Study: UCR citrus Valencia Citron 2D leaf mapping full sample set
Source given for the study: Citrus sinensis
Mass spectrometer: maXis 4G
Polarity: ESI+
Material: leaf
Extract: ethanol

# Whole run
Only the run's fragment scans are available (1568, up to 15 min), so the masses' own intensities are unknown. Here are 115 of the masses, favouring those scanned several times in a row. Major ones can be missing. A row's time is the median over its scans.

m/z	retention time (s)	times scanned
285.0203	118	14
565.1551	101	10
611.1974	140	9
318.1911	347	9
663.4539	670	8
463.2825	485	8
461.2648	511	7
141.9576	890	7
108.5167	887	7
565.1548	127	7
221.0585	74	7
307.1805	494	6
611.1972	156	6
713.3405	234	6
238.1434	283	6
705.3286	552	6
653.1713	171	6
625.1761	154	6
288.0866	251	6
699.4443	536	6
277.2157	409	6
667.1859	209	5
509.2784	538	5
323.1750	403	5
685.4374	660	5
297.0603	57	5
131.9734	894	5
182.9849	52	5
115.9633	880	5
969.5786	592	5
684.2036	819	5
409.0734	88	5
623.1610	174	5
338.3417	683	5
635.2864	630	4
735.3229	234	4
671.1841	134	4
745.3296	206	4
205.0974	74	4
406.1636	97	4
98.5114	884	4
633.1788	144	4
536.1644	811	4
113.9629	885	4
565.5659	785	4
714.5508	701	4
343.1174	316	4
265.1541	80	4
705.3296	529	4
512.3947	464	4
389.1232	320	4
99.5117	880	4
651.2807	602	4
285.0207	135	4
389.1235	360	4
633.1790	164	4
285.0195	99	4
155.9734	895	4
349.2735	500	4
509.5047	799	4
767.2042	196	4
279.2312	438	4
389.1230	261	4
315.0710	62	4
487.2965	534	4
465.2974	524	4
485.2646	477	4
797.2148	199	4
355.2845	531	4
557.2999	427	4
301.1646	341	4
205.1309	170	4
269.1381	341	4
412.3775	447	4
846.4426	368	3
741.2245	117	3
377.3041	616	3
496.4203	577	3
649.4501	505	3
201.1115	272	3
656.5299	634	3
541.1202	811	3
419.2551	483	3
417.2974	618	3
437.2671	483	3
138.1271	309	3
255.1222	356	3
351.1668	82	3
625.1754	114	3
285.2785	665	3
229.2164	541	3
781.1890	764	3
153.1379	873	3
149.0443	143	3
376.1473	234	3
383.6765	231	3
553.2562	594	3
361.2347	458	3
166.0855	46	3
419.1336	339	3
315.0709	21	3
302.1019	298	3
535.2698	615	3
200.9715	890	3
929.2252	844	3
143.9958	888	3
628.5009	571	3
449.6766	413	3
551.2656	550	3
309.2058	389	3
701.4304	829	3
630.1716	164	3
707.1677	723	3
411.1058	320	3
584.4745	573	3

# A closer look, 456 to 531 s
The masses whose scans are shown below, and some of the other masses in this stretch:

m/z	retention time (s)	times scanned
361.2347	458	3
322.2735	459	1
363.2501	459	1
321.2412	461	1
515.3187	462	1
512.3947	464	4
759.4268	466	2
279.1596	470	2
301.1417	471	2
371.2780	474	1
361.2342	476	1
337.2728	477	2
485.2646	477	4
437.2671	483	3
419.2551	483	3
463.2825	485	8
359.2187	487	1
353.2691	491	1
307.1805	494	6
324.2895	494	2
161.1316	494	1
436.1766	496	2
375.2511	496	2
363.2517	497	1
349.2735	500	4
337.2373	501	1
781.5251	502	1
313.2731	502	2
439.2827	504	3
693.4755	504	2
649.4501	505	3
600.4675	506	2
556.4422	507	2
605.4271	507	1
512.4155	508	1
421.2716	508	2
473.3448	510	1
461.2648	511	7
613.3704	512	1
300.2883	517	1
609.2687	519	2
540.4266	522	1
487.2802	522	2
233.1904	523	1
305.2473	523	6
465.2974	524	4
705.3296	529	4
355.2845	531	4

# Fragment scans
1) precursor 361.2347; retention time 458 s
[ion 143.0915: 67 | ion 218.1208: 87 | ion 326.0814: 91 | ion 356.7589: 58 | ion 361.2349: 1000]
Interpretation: Tentative composition C20H34NaO4+. This scan alone may not settle the call.

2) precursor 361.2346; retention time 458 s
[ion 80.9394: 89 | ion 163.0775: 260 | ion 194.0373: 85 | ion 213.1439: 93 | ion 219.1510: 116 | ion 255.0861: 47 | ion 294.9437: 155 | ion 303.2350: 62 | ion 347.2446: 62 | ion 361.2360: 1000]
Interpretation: Tentative composition C20H34NaO4+. This scan alone may not settle the call.

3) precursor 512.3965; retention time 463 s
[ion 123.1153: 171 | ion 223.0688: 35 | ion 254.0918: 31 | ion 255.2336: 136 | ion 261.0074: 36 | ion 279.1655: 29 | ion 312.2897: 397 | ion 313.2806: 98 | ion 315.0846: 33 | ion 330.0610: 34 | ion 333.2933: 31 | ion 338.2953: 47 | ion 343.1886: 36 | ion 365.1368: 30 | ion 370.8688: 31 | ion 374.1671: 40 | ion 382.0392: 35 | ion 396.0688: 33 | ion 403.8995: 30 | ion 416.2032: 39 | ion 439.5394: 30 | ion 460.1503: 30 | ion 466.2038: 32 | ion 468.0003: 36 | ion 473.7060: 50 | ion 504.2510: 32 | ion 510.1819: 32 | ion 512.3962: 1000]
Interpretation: Tentative composition C29H54NO6+. This scan alone may not settle the call.
Peak formulas, by exact mass: 123.1153 C9H15+; 312.2897 C19H38NO2+; 512.3962 precursor

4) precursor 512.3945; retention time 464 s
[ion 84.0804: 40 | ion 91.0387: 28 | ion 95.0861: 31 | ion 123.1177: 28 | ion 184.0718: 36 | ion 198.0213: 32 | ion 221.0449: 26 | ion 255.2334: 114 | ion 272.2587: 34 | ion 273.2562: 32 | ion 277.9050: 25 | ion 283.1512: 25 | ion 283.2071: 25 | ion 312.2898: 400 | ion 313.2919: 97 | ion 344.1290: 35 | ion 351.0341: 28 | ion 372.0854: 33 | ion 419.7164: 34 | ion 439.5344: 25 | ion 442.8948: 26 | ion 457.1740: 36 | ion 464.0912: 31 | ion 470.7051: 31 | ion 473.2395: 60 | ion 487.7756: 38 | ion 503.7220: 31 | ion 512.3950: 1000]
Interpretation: Tentative composition C29H54NO6+.
Peak formulas, by exact mass: 84.0804 C5H10N+; 91.0387 C3H7O3+; 95.0861 C7H11+; 123.1177 C9H15+; 272.2587 C16H34NO2+; 273.2562 C20H33+; 283.1512 C15H23O5+; 312.2898 C19H38NO2+; 512.3950 precursor

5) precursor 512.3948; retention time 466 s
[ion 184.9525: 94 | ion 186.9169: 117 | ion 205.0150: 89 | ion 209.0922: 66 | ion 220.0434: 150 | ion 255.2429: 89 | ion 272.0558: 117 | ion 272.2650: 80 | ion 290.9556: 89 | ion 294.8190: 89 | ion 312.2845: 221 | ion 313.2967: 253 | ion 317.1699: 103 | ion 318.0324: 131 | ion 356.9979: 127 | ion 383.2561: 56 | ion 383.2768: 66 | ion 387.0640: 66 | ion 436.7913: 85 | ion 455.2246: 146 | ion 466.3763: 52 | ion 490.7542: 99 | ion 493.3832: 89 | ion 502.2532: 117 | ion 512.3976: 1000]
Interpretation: Tentative composition C29H54NO6+. This scan alone may not settle the call.

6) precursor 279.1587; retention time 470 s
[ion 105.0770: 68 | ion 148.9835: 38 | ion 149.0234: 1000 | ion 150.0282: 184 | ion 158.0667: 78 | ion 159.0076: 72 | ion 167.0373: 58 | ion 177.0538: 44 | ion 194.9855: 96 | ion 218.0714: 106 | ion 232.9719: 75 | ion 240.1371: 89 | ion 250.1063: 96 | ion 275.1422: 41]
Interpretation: Likely formula C16H22O4 ([M+H]+, ion C16H23O4+). Likely class: Benzene and substituted derivatives.
Peak formulas, by exact mass: 149.0234 C8H5O3+; 177.0538 C10H9O3+

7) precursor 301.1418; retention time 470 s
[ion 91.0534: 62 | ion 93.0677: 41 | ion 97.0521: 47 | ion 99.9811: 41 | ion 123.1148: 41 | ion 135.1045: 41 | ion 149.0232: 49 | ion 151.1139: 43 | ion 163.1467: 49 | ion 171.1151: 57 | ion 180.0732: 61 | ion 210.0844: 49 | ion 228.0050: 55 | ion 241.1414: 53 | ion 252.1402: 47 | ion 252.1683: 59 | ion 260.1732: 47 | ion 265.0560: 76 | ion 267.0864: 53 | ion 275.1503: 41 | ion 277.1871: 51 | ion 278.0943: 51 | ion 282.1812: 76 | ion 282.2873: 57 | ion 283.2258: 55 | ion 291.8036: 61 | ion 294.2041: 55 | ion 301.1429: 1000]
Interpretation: Appears at about the same time as scan 6, and the two masses fit one molecule, C16H22O4, as [M+H]+ there and [M+Na]+ here. The ion is then C16H22NaO4+.

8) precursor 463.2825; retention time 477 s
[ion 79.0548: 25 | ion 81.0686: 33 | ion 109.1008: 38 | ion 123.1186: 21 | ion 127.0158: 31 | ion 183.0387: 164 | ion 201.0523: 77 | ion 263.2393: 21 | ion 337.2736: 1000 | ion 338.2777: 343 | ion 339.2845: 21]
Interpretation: Likely formula C23H43O7P ([M+H]+, ion C23H44O7P+). Likely class: Glycerophospholipids.
Ranked candidates for C23H43O7P [M+H]+: CCCCCC=CCC=CCCCCCCCC(=O)OCC(O)COP(=O)(O)OCC (50%); CCCCCC=CCC=CCCCCCCCC(=O)OCC(O)COP(=O)(OC)OC (in silico) (4%); CCCCCC=CCC=CCCCCCCCC(=O)OC(CO)COP(=O)(O)OCC (in silico) (3%); something else (43%)
Peak formulas, by exact mass: 201.0523 C5H14O6P+; 337.2736 C21H37O3+

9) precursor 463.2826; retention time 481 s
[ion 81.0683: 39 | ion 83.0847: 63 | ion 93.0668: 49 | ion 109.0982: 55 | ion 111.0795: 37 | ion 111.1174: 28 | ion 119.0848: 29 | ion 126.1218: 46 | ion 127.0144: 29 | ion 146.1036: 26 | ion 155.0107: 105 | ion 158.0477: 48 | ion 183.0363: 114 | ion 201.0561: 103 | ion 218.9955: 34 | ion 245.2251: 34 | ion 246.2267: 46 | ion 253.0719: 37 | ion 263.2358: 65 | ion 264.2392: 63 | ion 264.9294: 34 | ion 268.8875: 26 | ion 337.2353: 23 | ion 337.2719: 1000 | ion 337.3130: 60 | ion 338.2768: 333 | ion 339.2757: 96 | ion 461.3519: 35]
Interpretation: Likely formula C23H43O7P ([M+H]+, ion C23H44O7P+). Likely class: Glycerophospholipids.
Ranked candidates for C23H43O7P [M+H]+: CCCCCC=CCC=CCCCCCCCC(=O)OCC(O)COP(=O)(O)OCC (50%); CCCCCC=CCC=CCCCCCCCC(=O)OCC(O)COP(=O)(OC)OC (in silico) (4%); CCCCCC=CCC=CCCCCCCCC(=O)OC(CO)COP(=O)(O)OCC (in silico) (3%); something else (43%)
Peak formulas, by exact mass: 83.0847 C6H11+; 155.0107 C3H8O5P+; 263.2358 C18H31O+; 337.2719 C21H37O3+

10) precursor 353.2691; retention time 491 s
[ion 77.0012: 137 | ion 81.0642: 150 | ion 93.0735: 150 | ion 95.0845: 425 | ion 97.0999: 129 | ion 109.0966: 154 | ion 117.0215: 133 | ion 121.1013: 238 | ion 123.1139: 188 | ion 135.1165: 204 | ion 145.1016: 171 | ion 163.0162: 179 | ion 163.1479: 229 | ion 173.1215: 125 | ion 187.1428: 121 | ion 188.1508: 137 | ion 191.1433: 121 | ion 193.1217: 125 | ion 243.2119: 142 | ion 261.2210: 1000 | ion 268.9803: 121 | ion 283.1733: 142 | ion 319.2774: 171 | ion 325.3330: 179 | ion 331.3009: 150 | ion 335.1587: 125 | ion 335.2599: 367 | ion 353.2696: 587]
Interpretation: Tentatively the lipid MG 18:3 (C21H36O4, [M+H]+).
Peak formulas, by exact mass: 95.0845 C7H11+; 97.0999 C7H13+; 121.1013 C9H13+; 135.1165 C10H15+; 145.1016 C11H13+; 163.1479 C12H19+; 191.1433 C13H19O+; 193.1217 C12H17O2+; 243.2119 C18H27+; 261.2210 C18H29O+; 335.2599 C21H35O3+; 353.2696 precursor

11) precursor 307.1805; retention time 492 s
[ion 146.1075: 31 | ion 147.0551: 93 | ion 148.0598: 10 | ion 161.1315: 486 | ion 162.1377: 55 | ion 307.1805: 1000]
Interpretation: Putatively Fenazaquin (C20H22N2O, [M+H]+): CC(C)(C)c1ccc(CCOc2ncnc3ccccc23)cc1 Stereochemistry is not determined. (Organoheterocyclic compounds > Diazanaphthalenes).
Peak formulas, by exact mass: 147.0551 C8H7N2O+ from *Oc1ncnc2ccccc12; 161.1315 C12H17+ from *CCc1ccc(C(C)(C)C)cc1; 307.1805 precursor

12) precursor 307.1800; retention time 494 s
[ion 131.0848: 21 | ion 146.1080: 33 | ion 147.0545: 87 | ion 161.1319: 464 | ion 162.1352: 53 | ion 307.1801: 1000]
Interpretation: The ion is C20H23N2O+.
Peak formulas, by exact mass: 131.0848 C10H11+; 147.0545 C8H7N2O+; 161.1319 C12H17+; 307.1801 precursor

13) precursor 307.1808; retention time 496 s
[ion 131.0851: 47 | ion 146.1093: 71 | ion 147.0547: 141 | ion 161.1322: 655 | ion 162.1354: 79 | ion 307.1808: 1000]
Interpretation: Level 2: Fenazaquin | C20H22N2O | [M+H]+ | CC(C)(C)c1ccc(CCOc2ncnc3ccccc23)cc1. Class: Organoheterocyclic compounds > Diazanaphthalenes.
Peak formulas, by exact mass: 131.0851 C10H11+; 147.0547 C8H7N2O+ from *Oc1ncnc2ccccc12; 161.1322 C12H17+ from *CCc1ccc(C(C)(C)C)cc1; 307.1808 precursor

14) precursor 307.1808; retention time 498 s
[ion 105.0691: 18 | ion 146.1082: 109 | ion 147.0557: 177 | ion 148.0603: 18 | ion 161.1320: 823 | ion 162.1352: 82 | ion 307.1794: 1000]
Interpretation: Neutral formula C20H22N2O ([M+H]+); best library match Fenazaquin, SMILES CC(C)(C)c1ccc(CCOc2ncnc3ccccc23)cc1.
Peak formulas, by exact mass: 105.0691 C8H9+; 147.0557 C8H7N2O+ from *Oc1ncnc2ccccc12; 161.1320 C12H17+ from *CCc1ccc(C(C)(C)C)cc1; 307.1794 precursor

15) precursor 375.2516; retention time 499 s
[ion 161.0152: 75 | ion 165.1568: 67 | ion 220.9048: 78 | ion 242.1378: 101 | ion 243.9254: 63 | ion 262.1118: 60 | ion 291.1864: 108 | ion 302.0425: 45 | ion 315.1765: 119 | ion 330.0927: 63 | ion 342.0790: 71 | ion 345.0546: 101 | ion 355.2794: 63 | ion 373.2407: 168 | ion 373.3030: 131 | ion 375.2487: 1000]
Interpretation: Elutes with scan 10, and the two masses fit one molecule, C21H36O4, as [M+H]+ there and [M+Na]+ here. So this ion is probably C21H36NaO4+.

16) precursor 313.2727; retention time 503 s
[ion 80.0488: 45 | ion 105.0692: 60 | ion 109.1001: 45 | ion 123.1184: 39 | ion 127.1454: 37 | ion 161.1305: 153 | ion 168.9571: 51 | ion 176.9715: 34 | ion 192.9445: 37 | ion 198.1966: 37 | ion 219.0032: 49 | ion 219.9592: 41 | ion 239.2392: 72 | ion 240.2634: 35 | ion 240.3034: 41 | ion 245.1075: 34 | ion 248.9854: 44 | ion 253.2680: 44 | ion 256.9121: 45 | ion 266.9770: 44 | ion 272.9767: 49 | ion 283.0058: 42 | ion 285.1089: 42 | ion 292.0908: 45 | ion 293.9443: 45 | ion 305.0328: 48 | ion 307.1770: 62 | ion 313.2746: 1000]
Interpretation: Tentative composition C19H37O3+. This scan alone may not settle the call.

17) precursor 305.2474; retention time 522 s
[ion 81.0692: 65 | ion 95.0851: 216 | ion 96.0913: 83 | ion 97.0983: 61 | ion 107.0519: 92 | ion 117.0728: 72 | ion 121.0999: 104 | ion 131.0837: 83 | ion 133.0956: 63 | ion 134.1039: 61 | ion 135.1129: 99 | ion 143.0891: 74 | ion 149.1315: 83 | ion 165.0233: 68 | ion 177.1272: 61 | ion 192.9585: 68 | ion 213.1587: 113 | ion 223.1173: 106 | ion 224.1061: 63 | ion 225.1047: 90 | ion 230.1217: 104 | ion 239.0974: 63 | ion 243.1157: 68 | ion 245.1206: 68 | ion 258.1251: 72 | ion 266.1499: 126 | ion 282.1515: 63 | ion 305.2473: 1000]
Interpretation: The ion is C20H33O2+.

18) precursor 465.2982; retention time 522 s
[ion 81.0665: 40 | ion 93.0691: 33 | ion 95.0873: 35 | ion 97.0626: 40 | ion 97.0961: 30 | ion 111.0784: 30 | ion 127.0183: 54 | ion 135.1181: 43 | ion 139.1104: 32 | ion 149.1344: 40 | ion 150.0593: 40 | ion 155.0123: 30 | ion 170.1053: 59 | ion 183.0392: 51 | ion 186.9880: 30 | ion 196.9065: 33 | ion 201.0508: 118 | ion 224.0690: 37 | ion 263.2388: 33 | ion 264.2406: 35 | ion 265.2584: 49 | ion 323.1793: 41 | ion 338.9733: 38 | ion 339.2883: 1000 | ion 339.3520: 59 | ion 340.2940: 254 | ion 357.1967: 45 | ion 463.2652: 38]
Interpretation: Tentative composition C23H46O7P+. This scan alone may not settle the call.
Ranked candidates for C23H45O7P [M+H]+: CCCCCCCCC=CCCCCCCCC(=O)OCC(O)COP(=O)(O)OCC (28%); CCCCCCCCC=CCCCCCCCC(=O)OCC(O)COP(=O)(OC)OC (20%); something else (52%)
Peak formulas, by exact mass: 201.0508 C5H14O6P+; 339.2883 C21H39O3+

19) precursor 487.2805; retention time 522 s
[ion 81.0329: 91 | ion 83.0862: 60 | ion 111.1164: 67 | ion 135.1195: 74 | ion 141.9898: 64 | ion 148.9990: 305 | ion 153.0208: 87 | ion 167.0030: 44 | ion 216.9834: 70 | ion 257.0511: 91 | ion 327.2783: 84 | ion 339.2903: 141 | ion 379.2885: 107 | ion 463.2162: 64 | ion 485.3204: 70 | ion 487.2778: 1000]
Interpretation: Tentative composition C23H45NaO7P+. This ion alone may not settle the call.
Peak formulas, by exact mass: 81.0329 C5H5O+; 83.0862 C6H11+; 111.1164 C8H15+; 339.2903 C21H39O3+; 487.2778 precursor

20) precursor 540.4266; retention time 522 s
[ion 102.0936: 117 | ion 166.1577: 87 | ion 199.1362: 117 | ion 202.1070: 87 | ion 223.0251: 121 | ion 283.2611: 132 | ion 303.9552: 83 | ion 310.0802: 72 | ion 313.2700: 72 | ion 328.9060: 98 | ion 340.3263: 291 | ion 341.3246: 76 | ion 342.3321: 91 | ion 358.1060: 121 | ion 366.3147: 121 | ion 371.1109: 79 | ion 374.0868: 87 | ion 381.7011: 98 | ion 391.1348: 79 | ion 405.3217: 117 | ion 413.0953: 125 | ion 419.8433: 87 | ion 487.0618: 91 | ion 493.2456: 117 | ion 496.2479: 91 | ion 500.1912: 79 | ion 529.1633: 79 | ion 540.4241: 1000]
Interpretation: Tentative composition C31H58NO6+.

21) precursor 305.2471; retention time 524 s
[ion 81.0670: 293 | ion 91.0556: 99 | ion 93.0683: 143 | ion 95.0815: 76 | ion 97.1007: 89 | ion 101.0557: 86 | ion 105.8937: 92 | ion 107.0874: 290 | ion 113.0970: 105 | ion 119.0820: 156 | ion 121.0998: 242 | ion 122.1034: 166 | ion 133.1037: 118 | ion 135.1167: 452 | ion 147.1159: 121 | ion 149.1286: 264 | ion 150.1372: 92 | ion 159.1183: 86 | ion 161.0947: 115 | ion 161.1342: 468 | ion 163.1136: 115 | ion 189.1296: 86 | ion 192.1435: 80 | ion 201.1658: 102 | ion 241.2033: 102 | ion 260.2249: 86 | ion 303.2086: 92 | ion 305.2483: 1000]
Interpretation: The ion is C20H33O2+.

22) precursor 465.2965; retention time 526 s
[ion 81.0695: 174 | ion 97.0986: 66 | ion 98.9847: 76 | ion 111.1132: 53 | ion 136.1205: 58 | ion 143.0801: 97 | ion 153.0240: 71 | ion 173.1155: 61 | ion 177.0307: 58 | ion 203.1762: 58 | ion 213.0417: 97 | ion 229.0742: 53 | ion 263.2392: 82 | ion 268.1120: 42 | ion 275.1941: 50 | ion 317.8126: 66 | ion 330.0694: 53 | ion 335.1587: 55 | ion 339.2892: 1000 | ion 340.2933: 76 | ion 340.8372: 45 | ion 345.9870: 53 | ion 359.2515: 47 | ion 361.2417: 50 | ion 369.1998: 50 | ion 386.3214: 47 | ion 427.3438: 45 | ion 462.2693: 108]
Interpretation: Tentative composition C23H46O7P+.
Ranked candidates for C23H45O7P [M+H]+: CCCCCCCCC=CCCCCCCCC(=O)OCC(O)COP(=O)(O)OCC (38%); CCCCCCCCC=CCCCCCCCC(=O)OCC(O)COP(=O)(OC)OC (5%); something else (57%)
Peak formulas, by exact mass: 81.0695 C6H9+; 98.9847 H4O4P+; 173.1155 C9H17O3+; 177.0307 C6H10O4P+; 335.1587 C15H28O6P+; 339.2892 C21H39O3+; 369.1998 C16H34O7P+

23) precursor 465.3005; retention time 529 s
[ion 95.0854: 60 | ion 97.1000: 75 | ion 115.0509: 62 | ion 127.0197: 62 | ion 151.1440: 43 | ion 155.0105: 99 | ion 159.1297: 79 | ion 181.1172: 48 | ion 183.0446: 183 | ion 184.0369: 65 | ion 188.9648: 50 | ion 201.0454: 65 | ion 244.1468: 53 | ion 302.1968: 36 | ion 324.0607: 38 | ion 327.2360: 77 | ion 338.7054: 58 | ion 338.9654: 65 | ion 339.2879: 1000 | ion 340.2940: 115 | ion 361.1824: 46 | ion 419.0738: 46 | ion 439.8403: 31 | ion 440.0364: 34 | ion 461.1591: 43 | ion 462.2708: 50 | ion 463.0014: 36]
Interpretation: Tentative composition C23H46O7P+. This scan alone may not settle the call.
Ranked candidates for C23H45O7P [M+H]+: CCCCCCCCC=CCCCCCCCC(=O)OCC(O)COP(=O)(O)OCC (28%); CCCCCCCCC=CCCCCCCCC(=O)OCC(O)COP(=O)(OC)OC (20%); something else (52%)
Peak formulas, by exact mass: 95.0854 C7H11+; 97.1000 C7H13+; 155.0105 C3H8O5P+; 339.2879 C21H39O3+

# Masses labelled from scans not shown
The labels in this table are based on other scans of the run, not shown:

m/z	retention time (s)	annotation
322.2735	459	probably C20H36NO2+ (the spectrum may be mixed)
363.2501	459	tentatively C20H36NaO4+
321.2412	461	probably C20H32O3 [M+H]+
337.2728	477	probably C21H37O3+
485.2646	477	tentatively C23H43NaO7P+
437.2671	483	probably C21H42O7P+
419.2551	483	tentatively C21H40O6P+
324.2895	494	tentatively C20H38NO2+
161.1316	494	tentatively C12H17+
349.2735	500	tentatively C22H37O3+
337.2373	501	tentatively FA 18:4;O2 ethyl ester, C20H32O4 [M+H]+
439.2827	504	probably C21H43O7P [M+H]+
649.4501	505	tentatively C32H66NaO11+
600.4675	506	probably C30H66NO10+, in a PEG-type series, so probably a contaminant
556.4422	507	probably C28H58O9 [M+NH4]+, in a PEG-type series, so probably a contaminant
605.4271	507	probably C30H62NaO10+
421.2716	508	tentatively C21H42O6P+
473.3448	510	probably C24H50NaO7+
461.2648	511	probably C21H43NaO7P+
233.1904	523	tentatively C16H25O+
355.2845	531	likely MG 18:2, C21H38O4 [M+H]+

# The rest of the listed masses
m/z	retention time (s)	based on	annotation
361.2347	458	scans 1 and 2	tentatively C20H34NaO4+
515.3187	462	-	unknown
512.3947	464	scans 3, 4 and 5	tentatively C29H54NO6+
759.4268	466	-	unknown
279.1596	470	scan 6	probably C16H22O4 [M+H]+
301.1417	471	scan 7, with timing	probably [M+Na]+ of the molecule that gives 279.1596 (C16H22O4)
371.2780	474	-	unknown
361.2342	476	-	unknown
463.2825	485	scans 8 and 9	probably C23H43O7P [M+H]+
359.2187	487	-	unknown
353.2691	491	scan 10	tentatively MG 18:3, C21H36O4 [M+H]+
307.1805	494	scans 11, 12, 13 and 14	putatively Fenazaquin, C20H22N2O [M+H]+
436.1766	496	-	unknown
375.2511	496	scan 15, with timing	probably [M+Na]+ of the molecule that gives 353.2691 (tentatively MG 18:3)
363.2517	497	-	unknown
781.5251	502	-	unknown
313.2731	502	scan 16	tentatively C19H37O3+
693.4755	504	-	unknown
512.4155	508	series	probably a PEG-type polymer or detergent, in a series with steps of C2H4O
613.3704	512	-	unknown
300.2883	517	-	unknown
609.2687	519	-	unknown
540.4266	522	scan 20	tentatively C31H58NO6+
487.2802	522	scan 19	tentatively C23H45NaO7P+
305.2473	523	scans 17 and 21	probably C20H33O2+
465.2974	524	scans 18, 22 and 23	tentatively C23H46O7P+
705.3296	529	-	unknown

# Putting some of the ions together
- At 470 s, 2 masses probably come from one molecule, C16H22O4: 279.1596 [M+H]+ and 301.1417 [M+Na]+.
- At 491 s, 2 masses probably come from one molecule, tentatively MG 18:3 (C21H36O4): 353.2691 [M+H]+ and 375.2511 [M+Na]+.